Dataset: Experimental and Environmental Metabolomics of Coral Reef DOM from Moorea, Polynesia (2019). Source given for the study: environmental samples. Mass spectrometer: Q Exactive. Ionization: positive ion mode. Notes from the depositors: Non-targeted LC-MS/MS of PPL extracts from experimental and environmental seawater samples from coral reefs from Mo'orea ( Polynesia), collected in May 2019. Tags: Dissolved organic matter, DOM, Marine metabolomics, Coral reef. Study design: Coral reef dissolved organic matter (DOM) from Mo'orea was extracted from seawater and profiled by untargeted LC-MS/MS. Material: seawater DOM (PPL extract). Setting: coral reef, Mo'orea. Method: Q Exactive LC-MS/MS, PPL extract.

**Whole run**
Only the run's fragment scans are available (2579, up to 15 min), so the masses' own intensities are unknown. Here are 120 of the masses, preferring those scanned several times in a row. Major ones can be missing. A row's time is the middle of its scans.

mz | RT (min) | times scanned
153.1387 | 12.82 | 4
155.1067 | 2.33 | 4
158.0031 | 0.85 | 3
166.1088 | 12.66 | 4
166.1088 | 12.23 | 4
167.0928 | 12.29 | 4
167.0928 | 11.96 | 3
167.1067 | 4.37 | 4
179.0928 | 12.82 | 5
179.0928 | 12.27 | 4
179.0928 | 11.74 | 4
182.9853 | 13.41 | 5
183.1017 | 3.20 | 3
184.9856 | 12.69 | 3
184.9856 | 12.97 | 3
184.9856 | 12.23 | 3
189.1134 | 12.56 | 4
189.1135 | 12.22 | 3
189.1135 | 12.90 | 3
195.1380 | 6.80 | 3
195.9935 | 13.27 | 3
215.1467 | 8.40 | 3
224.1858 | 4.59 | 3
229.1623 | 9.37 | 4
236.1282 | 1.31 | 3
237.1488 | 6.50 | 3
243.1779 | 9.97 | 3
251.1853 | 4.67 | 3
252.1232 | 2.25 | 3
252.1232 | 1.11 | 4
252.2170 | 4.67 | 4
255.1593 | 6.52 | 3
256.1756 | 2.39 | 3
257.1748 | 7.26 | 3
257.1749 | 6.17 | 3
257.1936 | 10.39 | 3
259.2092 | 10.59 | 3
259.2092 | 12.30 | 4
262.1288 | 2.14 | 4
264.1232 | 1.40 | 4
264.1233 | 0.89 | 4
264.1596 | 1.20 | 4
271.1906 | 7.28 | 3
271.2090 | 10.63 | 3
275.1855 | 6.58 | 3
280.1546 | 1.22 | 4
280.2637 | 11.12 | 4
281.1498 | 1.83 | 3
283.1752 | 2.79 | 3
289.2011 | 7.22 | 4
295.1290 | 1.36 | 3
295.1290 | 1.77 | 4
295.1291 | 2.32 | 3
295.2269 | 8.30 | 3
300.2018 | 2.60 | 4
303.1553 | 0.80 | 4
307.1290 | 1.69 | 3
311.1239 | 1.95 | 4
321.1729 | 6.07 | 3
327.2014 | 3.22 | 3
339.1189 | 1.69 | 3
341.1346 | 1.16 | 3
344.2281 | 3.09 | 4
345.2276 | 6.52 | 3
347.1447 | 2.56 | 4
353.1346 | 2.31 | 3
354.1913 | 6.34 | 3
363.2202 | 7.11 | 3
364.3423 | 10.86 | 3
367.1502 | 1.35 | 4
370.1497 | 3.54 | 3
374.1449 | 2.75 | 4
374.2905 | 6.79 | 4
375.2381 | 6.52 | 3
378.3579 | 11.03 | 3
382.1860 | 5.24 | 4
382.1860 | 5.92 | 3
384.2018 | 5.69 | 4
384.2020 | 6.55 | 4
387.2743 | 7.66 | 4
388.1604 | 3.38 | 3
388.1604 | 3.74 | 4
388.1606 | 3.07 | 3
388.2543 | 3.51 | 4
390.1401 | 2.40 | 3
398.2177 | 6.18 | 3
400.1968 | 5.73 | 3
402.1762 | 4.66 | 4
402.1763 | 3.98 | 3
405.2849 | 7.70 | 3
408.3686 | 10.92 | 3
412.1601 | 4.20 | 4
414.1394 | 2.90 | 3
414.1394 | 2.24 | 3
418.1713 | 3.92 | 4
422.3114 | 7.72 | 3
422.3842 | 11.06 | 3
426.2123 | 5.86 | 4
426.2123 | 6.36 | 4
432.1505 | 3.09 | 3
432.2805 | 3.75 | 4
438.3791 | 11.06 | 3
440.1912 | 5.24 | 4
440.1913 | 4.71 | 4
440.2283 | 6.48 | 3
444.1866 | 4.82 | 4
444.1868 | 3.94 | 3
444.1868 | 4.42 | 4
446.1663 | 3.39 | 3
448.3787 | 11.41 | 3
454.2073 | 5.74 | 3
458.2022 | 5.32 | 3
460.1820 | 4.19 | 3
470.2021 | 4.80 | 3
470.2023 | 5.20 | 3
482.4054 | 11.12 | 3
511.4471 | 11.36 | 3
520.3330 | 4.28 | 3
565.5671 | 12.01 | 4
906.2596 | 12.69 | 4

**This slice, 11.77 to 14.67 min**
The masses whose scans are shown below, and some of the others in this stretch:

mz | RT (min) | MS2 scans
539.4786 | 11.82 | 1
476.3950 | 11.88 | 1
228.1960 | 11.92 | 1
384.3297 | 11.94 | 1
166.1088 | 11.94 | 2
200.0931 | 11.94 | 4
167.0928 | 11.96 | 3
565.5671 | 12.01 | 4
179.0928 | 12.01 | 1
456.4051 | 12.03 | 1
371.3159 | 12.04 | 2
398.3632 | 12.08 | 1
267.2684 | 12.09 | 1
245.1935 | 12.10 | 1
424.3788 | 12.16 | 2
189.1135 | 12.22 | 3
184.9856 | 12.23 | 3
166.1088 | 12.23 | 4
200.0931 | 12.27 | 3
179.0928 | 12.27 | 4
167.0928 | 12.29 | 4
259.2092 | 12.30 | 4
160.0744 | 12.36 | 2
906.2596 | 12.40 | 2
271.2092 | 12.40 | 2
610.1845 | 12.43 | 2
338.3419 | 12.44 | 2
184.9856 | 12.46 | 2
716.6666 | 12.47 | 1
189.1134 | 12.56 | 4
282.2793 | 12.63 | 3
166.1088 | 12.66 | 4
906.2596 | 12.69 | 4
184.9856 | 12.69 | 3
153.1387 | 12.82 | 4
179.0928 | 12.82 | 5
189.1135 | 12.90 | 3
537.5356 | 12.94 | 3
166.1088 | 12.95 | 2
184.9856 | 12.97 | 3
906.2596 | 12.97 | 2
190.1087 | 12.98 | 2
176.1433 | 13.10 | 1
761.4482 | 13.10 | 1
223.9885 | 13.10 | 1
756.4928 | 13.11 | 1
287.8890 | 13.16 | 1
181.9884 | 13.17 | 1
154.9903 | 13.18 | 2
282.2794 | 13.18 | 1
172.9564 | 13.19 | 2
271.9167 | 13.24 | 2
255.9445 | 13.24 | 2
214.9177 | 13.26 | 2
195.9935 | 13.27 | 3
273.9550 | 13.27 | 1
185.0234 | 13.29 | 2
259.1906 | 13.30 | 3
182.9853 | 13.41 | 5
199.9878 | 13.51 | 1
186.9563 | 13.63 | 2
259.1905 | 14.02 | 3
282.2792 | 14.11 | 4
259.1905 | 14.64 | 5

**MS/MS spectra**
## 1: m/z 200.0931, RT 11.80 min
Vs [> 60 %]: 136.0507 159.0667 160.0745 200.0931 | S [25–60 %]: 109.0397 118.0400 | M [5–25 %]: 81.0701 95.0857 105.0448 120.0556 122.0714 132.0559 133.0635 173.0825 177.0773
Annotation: The ion is C10H10N5+. Estimated probability 0.93.
Annotated peaks: 105.0448 C6H5N2+ loss of C4H5N3; 118.0400 C6H4N3+ loss of C4H6N2; 120.0556 C6H6N3+ loss of C4H4N2; 122.0714 C6H8N3+ loss of C4H2N2; 132.0559 C7H6N3+ loss of C3H4N2; 133.0635 C7H7N3+•; 159.0667 C8H7N4+ loss of C2H3N; 160.0745 C8H8N4+•; 173.0825 C9H9N4+ loss of HCN; 200.0931 C10H10N5+ precursor

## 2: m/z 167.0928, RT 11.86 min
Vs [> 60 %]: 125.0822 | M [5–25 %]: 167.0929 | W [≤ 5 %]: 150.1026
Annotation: Ion C7H11N4O+, likely [M+H]+ of C7H10N4O; structure open. Estimated probability 0.95.
Chance of each structure for C7H10N4O [M+H]+: CC(=O)Nc1nc(C)nc(C)n1 (in silico): 6%; CC(=O)Nc1nnc(C)c(C)n1 (in silico): 5%; N-[6-(methylamino)pyrimidin-4-yl]acetamide, CNc1cc(NC(C)=O)ncn1: 4%; something else: 85%
Annotated peaks: 125.0822 C5H9N4+ loss of C2H2O; 167.0929 C7H11N4O+ precursor

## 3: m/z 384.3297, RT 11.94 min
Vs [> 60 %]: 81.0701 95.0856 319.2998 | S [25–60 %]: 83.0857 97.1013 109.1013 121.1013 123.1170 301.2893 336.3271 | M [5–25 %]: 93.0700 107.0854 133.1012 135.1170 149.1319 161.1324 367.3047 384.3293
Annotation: Ion C23H46NOS+, likely [M+H]+ of C23H45NOS; structure open. Estimated probability 0.85.
Annotated peaks: 81.0701 C6H9+; 83.0857 C6H11+; 93.0700 C7H9+; 95.0856 C7H11+; 97.1013 C7H13+; 107.0854 C8H11+; 109.1013 C8H13+; 121.1013 C9H13+; 123.1170 C9H15+; 133.1012 C10H13+; 135.1170 C10H15+; 149.1319 C11H17+; 161.1324 C12H17+; 301.2893 C22H37+; 319.2998 C22H39O+; 336.3271 C22H42NO+ loss of CH4S; 384.3293 C23H46NOS+ precursor

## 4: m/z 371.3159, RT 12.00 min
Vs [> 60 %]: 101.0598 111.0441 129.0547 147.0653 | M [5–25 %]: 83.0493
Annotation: Putatively Di(2-ethylhexyl) adipate (C22H42O4, [M+H]+): C(CCC)C(CC)COC(=O)CCCCC(=O)OCC(CC)CCCC.
Annotated peaks: 83.0493 C5H7O+; 101.0598 C5H9O2+; 111.0441 C6H7O2+; 129.0547 C6H9O3+; 147.0653 C6H11O4+

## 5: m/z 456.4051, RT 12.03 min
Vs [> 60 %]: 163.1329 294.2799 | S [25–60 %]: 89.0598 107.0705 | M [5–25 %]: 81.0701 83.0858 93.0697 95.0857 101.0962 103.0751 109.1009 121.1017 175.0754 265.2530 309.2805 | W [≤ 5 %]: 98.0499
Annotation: Best ion formula, uncertain: C27H54NO4+. Estimated probability 0.81.
Annotated peaks: 81.0701 C6H9+; 83.0858 C6H11+; 93.0697 C7H9+; 95.0857 C7H11+; 101.0962 C6H13O+; 103.0751 C5H11O2+; 107.0705 C4H11O3+; 109.1009 C8H13+; 121.1017 C9H13+; 163.1329 C8H19O3+; 265.2530 C18H33O+; 294.2799 C19H36NO+

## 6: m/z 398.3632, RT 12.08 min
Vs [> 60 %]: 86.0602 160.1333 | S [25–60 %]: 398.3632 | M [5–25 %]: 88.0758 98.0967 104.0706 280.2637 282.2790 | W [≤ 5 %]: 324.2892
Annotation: The ion is C24H48NO3+. Estimated probability 0.99.
Annotated peaks: 86.0602 C4H8NO+; 88.0758 C4H10NO+; 98.0967 C6H12N+; 104.0706 C4H10NO2+; 160.1333 C8H18NO2+; 280.2637 C18H34NO+; 282.2790 C18H36NO+; 324.2892 C20H38NO2+ loss of C4H10O; 398.3632 C24H48NO3+ precursor

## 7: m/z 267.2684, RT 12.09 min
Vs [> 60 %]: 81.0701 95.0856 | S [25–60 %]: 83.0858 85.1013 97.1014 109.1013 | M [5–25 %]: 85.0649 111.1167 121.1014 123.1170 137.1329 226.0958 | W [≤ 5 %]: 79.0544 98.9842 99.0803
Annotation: The ion is C18H35O+. Estimated probability 1.00.
Chance of each structure for C18H36O2 [M+H-H2O]+: stearic acid, CCCCCCCCCCCCCCCCCC(=O)O: 10%; something else: 90%
Annotated peaks: 79.0544 C6H7+; 81.0701 C6H9+; 83.0858 C6H11+; 85.0649 C5H9O+; 85.1013 C6H13+; 95.0856 C7H11+; 97.1014 C7H13+; 99.0803 C6H11O+; 109.1013 C8H13+; 111.1167 C8H15+; 121.1014 C9H13+; 123.1170 C9H15+; 137.1329 C10H17+

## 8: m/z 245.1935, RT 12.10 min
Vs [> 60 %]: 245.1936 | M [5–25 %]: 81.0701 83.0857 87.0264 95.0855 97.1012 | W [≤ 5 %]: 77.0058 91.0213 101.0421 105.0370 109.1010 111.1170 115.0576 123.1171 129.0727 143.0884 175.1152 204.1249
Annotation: Ion C14H29OS+, likely [M+H]+ of C14H28OS; structure open. Estimated probability 0.89.
Annotated peaks: 77.0058 C2H5OS+; 81.0701 C6H9+; 83.0857 C6H11+; 87.0264 C4H7S+; 91.0213 C3H7OS+; 95.0855 C7H11+; 97.1012 C7H13+; 101.0421 C5H9S+; 105.0370 C4H9OS+; 109.1010 C8H13+; 111.1170 C8H15+; 115.0576 C6H11S+; 123.1171 C9H15+; 129.0727 C7H13S+; 143.0884 C8H15S+; 175.1152 C9H19OS+ loss of C5H10; 245.1936 C14H29OS+ precursor

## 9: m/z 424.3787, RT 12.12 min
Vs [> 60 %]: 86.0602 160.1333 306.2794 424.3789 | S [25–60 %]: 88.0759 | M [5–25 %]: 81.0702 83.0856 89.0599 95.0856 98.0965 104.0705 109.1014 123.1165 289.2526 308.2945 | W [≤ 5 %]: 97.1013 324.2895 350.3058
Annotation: Ion C26H50NO3+, likely [M+H]+ of C26H49NO3; structure open. Estimated probability 0.72.
Annotated peaks: 81.0702 C6H9+; 83.0856 C6H11+; 86.0602 C4H8NO+; 88.0759 C4H10NO+; 95.0856 C7H11+; 97.1013 C7H13+; 98.0965 C6H12N+; 104.0705 C4H10NO2+; 109.1014 C8H13+; 123.1165 C9H15+; 160.1333 C8H18NO2+; 306.2794 C20H36NO+; 308.2945 C20H38NO+; 324.2895 C20H38NO2+; 350.3058 C22H40NO2+ loss of C4H10O; 424.3789 C26H50NO3+ precursor

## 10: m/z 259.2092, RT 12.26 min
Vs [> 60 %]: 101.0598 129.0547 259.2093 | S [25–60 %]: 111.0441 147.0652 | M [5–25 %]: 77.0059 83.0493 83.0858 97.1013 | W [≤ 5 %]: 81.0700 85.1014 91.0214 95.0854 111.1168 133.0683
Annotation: The ion is C15H31OS+. This scan alone may not settle the call. Some main peaks are unassigned, so the spectrum may be mixed.

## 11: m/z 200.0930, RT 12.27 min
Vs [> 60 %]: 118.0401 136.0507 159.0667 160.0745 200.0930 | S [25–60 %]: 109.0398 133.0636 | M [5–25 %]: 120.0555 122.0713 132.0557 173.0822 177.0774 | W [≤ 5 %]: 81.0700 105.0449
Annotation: The ion is C10H10N5+. Estimated probability 0.93.
Annotated peaks: 105.0449 C6H5N2+ loss of C4H5N3; 118.0401 C6H4N3+ loss of C4H6N2; 120.0555 C6H6N3+ loss of C4H4N2; 122.0713 C6H8N3+ loss of C4H2N2; 132.0557 C7H6N3+ loss of C3H4N2; 133.0636 C7H7N3+•; 159.0667 C8H7N4+ loss of C2H3N; 160.0745 C8H8N4+•; 173.0822 C9H9N4+ loss of HCN; 200.0930 C10H10N5+ precursor

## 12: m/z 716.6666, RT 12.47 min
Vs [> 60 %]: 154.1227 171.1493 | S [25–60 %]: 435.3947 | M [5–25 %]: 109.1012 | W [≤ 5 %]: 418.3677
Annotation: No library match. Ranked ion formulas (unconfirmed): C45H86N3O3+ 0.53. The first would be C45H85N3O3 as [M+H]+. If C45H86N3O3+: fragment formulas: 435.3947 C27H51N2O2+, 418.3677 C27H48NO2+, 171.1493 C9H19N2O+, 154.1227 C9H16NO+, 109.1012 C8H13+.

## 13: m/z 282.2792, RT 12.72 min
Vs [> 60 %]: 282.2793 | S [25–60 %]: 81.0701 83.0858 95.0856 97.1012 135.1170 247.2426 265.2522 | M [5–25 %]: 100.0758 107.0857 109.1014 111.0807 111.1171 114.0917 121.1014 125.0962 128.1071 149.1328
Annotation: Tentatively the lipid FA 18:1 amide (C18H35NO, [M+H]+). Estimated probability 0.63.
Annotated peaks: 81.0701 C6H9+; 83.0858 C6H11+; 95.0856 C7H11+; 97.1012 C7H13+; 100.0758 C5H10NO+; 107.0857 C8H11+; 109.1014 C8H13+; 111.0807 C7H11O+; 111.1171 C8H15+; 114.0917 C6H12NO+; 121.1014 C9H13+; 125.0962 C8H13O+; 128.1071 C7H14NO+; 135.1170 C10H15+; 149.1328 C11H17+; 247.2426 C18H31+ loss of H2O + NH3; 265.2522 C18H33O+ loss of NH3; 282.2793 C18H36NO+ precursor

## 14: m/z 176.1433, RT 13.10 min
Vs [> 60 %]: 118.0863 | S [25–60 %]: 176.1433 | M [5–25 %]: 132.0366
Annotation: Best ion formula, uncertain: C12H18N+. This ion alone may not settle the call. Some main peaks are unassigned, so the spectrum may be mixed.

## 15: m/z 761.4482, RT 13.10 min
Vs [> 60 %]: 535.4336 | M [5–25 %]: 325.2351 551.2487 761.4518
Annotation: Probably SQDG 28:0, C37H70O12S, as [M+Na]+. Estimated probability 0.73.
Annotated peaks: 325.2351 C17H34NaO4+; 535.4336 C31H60NaO5+; 551.2487 C23H44NaO11S+; 761.4518 C37H70NaO12S+ precursor

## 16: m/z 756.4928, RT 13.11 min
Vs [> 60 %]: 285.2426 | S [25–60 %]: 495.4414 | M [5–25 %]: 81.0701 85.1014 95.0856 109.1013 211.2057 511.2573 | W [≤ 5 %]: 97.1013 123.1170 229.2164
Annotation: Comes out with scan 15, and together they fit one molecule, C37H70O12S, as [M+Na]+ there and [M+NH4]+ here. The fragments point to sulfoquinovosyldiacylglycerol: SQDG 14:0_14:0, C37H70O12S, [M+NH4]+.
Annotated peaks: 81.0701 C6H9+; 85.1014 C6H13+; 95.0856 C7H11+; 97.1013 C7H13+; 109.1013 C8H13+; 123.1170 C9H15+; 211.2057 C14H27O+; 229.2164 C14H29O2+; 285.2426 C17H33O3+; 495.4414 C31H59O4+; 511.2573 C23H43O10S+

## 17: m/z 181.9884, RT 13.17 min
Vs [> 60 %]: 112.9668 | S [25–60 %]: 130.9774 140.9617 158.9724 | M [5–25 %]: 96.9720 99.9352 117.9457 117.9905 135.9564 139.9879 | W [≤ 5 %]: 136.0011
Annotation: Reads as inorganic or metal-containing ion. Estimated probability 0.80.

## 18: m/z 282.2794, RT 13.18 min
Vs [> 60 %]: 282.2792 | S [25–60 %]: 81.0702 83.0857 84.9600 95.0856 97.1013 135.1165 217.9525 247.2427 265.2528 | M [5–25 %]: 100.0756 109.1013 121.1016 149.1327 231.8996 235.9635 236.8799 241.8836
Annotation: Ion C18H36NO+, likely [M+H]+ of C18H35NO; structure open. Estimated probability 0.72.
Annotated peaks: 81.0702 C6H9+; 83.0857 C6H11+; 95.0856 C7H11+; 97.1013 C7H13+; 100.0756 C5H10NO+; 109.1013 C8H13+; 121.1016 C9H13+; 135.1165 C10H15+; 149.1327 C11H17+; 247.2427 C18H31+ loss of H2O + NH3; 265.2528 C18H33O+ loss of NH3; 282.2792 C18H36NO+ precursor

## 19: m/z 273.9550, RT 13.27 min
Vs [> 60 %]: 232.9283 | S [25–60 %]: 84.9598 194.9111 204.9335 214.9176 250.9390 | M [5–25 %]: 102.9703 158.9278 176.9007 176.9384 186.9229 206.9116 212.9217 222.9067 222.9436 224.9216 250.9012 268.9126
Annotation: Reads as inorganic or metal-containing ion. Estimated probability 0.80.

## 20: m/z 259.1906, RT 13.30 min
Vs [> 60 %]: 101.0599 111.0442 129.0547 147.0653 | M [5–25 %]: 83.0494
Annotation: [M+H]+ of C14H26O4; probably Mono(2-ethylhexyl) adipate, CCCCC(CC)COC(=O)CCCCC(=O)O or a near isomer. Estimated probability 0.82.
Chance of each structure for C14H26O4 [M+H]+: Mono(2-ethylhexyl) adipate, CCCCC(CC)COC(=O)CCCCC(=O)O: 31%; Diisobutyl adipate, CC(C)COC(=O)CCCCC(=O)OCC(C)C: 4%; something else: 65%
Annotated peaks: 83.0494 C5H7O+; 101.0599 C5H9O2+; 111.0442 C6H7O2+; 129.0547 C6H9O3+; 147.0653 C6H11O4+

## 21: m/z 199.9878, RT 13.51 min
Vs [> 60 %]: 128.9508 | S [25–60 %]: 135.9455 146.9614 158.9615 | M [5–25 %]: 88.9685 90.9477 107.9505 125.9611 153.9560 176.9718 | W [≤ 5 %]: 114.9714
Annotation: Reads as inorganic or metal-containing ion. Estimated probability 0.80.

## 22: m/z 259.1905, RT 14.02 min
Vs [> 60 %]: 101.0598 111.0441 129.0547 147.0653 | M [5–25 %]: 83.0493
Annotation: [M+H]+ of C14H26O4; probably Mono(2-ethylhexyl) adipate, CCCCC(CC)COC(=O)CCCCC(=O)O or a near isomer. Estimated probability 0.82.
Chance of each structure for C14H26O4 [M+H]+: Mono(2-ethylhexyl) adipate, CCCCC(CC)COC(=O)CCCCC(=O)O: 31%; Diisobutyl adipate, CC(C)COC(=O)CCCCC(=O)OCC(C)C: 4%; something else: 65%
Annotated peaks: 83.0493 C5H7O+; 101.0598 C5H9O2+; 111.0441 C6H7O2+; 129.0547 C6H9O3+; 147.0653 C6H11O4+

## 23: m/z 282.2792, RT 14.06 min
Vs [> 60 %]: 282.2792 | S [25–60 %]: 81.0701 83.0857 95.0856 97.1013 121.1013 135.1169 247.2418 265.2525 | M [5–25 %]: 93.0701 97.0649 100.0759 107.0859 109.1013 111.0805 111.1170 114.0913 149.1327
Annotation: Tentatively the lipid FA 18:1 amide (C18H35NO, [M+H]+). Estimated probability 0.64.
Annotated peaks: 81.0701 C6H9+; 83.0857 C6H11+; 93.0701 C7H9+; 95.0856 C7H11+; 97.0649 C6H9O+; 97.1013 C7H13+; 100.0759 C5H10NO+; 107.0859 C8H11+; 109.1013 C8H13+; 111.0805 C7H11O+; 111.1170 C8H15+; 114.0913 C6H12NO+; 121.1013 C9H13+; 135.1169 C10H15+; 149.1327 C11H17+; 247.2418 C18H31+ loss of H2O + NH3; 265.2525 C18H33O+ loss of NH3; 282.2792 C18H36NO+ precursor

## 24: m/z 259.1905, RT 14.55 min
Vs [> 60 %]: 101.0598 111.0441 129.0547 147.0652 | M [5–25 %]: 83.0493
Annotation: [M+H]+ of C14H26O4; probably Mono(2-ethylhexyl) adipate, CCCCC(CC)COC(=O)CCCCC(=O)O or a near isomer. Estimated probability 0.82.
Chance of each structure for C14H26O4 [M+H]+: Mono(2-ethylhexyl) adipate, CCCCC(CC)COC(=O)CCCCC(=O)O: 31%; Diisobutyl adipate, CC(C)COC(=O)CCCCC(=O)OCC(C)C: 4%; something else: 65%
Annotated peaks: 83.0493 C5H7O+; 101.0598 C5H9O2+; 111.0441 C6H7O2+; 129.0547 C6H9O3+; 147.0652 C6H11O4+

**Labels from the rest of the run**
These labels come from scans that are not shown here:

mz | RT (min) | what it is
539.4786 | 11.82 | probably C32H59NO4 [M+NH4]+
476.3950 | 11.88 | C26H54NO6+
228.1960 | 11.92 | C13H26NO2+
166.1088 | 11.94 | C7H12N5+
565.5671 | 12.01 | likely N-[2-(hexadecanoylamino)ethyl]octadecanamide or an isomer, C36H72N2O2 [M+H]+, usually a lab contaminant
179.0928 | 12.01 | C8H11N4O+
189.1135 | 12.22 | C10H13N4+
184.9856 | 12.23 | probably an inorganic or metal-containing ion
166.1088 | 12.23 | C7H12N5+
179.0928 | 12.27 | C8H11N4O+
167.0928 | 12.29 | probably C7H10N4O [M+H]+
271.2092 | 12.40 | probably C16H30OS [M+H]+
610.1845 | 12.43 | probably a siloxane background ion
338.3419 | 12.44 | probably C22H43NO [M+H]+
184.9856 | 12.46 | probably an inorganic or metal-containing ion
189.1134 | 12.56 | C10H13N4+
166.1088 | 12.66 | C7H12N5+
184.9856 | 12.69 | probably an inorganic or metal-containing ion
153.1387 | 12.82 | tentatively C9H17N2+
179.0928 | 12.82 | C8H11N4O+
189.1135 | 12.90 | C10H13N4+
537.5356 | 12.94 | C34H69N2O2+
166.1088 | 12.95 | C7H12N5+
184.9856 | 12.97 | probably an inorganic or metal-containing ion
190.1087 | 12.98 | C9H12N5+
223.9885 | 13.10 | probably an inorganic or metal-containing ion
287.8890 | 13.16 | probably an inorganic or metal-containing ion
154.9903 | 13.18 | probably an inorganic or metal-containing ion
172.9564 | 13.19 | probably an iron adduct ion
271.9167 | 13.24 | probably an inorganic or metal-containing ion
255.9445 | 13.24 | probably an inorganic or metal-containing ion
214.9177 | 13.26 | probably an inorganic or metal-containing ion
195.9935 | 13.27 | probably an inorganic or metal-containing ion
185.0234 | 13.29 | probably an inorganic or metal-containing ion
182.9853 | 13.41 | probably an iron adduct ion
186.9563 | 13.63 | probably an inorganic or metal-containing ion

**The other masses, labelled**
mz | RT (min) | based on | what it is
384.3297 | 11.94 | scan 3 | probably C23H45NOS [M+H]+
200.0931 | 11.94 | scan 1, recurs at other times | C10H10N5+ (perhaps background, or a peak's tail)
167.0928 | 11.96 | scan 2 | probably C7H10N4O [M+H]+
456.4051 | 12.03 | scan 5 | tentatively C27H54NO4+
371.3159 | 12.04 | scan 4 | putatively Di(2-ethylhexyl) adipate, C22H42O4 [M+H]+, usually a lab contaminant
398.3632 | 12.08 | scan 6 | C24H48NO3+
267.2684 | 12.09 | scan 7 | C18H35O+
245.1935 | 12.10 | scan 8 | probably C14H28OS [M+H]+
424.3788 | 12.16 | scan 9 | probably C26H49NO3 [M+H]+
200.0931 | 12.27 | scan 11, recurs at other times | C10H10N5+ (perhaps background, or a peak's tail)
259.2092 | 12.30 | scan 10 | probably C15H31OS+ (the spectrum may be mixed)
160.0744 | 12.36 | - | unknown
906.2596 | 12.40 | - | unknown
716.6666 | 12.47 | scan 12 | unknown
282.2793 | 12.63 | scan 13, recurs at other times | tentatively FA 18:1 amide, C18H35NO [M+H]+, usually a lab contaminant (perhaps background, or a peak's tail)
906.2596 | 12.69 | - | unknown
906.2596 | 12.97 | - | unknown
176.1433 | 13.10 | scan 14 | tentatively C12H18N+ (the spectrum may be mixed)
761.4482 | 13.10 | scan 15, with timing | probably [M+Na]+ of the molecule that gives 756.4928 (SQDG 14:0_14:0)
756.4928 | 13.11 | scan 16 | SQDG 14:0_14:0, C37H70O12S [M+NH4]+
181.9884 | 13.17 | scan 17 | probably an inorganic or metal-containing ion
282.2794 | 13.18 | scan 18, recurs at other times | probably C18H35NO [M+H]+ (perhaps background, or a peak's tail)
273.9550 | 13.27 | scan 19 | probably an inorganic or metal-containing ion
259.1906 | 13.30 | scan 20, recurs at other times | likely Mono(2-ethylhexyl) adipate or an isomer, C14H26O4 [M+H]+, usually a lab contaminant (perhaps background, or a peak's tail)
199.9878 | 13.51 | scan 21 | probably an inorganic or metal-containing ion
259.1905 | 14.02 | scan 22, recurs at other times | likely Mono(2-ethylhexyl) adipate or an isomer, C14H26O4 [M+H]+, usually a lab contaminant (perhaps background, or a peak's tail)
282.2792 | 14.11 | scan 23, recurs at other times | tentatively FA 18:1 amide, C18H35NO [M+H]+, usually a lab contaminant (perhaps background, or a peak's tail)
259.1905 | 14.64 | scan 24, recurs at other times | likely Mono(2-ethylhexyl) adipate or an isomer, C14H26O4 [M+H]+, usually a lab contaminant (perhaps background, or a peak's tail)

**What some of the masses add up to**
- At 13.11 min, 2 masses probably come from one molecule, SQDG 14:0_14:0 (C37H70O12S): 756.4928 [M+NH4]+ and 761.4482 [M+Na]+.